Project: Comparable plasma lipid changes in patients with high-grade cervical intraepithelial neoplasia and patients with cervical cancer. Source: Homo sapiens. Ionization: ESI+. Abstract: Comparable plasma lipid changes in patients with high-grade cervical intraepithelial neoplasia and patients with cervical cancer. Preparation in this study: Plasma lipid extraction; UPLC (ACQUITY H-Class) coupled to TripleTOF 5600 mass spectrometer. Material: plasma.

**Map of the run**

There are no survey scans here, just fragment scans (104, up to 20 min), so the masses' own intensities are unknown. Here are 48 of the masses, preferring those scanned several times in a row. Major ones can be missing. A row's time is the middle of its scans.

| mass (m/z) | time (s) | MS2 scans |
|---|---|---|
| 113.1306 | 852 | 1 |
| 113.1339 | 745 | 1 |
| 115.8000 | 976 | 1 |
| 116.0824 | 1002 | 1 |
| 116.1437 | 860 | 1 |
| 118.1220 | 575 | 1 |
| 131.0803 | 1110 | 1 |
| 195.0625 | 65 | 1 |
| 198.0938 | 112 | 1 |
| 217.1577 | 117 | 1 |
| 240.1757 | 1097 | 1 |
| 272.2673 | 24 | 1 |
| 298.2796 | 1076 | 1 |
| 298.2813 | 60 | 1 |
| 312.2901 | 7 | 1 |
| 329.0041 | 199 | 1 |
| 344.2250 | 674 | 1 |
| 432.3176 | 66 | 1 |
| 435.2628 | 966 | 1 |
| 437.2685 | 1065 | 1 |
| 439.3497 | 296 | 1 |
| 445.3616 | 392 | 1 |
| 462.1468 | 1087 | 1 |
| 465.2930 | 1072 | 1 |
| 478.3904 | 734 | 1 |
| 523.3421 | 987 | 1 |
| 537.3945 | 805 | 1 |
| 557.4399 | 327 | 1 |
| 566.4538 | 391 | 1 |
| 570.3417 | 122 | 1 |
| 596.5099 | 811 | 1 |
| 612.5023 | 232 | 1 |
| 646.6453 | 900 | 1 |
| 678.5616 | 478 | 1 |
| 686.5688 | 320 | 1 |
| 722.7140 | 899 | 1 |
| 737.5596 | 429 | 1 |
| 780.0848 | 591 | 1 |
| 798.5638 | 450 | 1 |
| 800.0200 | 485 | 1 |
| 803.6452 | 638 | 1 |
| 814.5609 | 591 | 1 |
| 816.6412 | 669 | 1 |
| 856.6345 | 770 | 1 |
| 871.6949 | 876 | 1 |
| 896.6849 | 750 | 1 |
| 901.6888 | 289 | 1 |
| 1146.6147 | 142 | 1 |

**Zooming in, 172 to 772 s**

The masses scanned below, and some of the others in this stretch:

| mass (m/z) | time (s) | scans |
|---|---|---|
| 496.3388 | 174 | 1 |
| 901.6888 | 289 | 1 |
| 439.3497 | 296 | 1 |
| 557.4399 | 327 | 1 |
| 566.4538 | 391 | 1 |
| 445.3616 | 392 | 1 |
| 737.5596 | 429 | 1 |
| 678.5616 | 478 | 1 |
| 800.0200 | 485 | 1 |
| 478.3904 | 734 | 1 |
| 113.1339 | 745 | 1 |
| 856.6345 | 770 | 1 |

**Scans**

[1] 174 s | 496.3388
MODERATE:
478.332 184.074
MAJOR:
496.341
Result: Ion formula probably C24H51NO7P+. Likely class: Glycerophospholipids.
Peaks: 184.074 C5H15NO4P+; 478.332 C24H49NO6P+ loss of H2O; 496.341 C24H51NO7P+ (precursor)

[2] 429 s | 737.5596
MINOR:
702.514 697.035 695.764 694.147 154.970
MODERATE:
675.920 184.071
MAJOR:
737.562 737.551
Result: Ion formula probably C42H78N2O6P+.

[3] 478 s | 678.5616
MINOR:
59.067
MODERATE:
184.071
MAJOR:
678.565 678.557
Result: Ion formula probably C37H78N2O6P+. What was isolated is the M+1 isotope of that ion.

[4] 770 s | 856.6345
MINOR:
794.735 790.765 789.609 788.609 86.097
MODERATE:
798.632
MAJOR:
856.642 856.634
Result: Ion formula probably C48H91NO9P+. A better scan would help confirm this.

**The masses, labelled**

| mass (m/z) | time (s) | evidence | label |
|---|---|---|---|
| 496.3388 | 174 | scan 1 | tentatively C24H51NO7P+ |
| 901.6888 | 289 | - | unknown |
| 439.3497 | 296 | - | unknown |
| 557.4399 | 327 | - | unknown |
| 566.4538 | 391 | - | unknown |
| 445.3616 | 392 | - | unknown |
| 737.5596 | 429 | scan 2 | tentatively C42H78N2O6P+ |
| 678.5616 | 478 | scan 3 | perhaps an isotope peak of C37H78N2O6P+ |
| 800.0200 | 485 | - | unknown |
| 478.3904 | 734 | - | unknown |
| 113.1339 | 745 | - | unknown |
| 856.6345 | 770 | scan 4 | tentatively C48H91NO9P+ |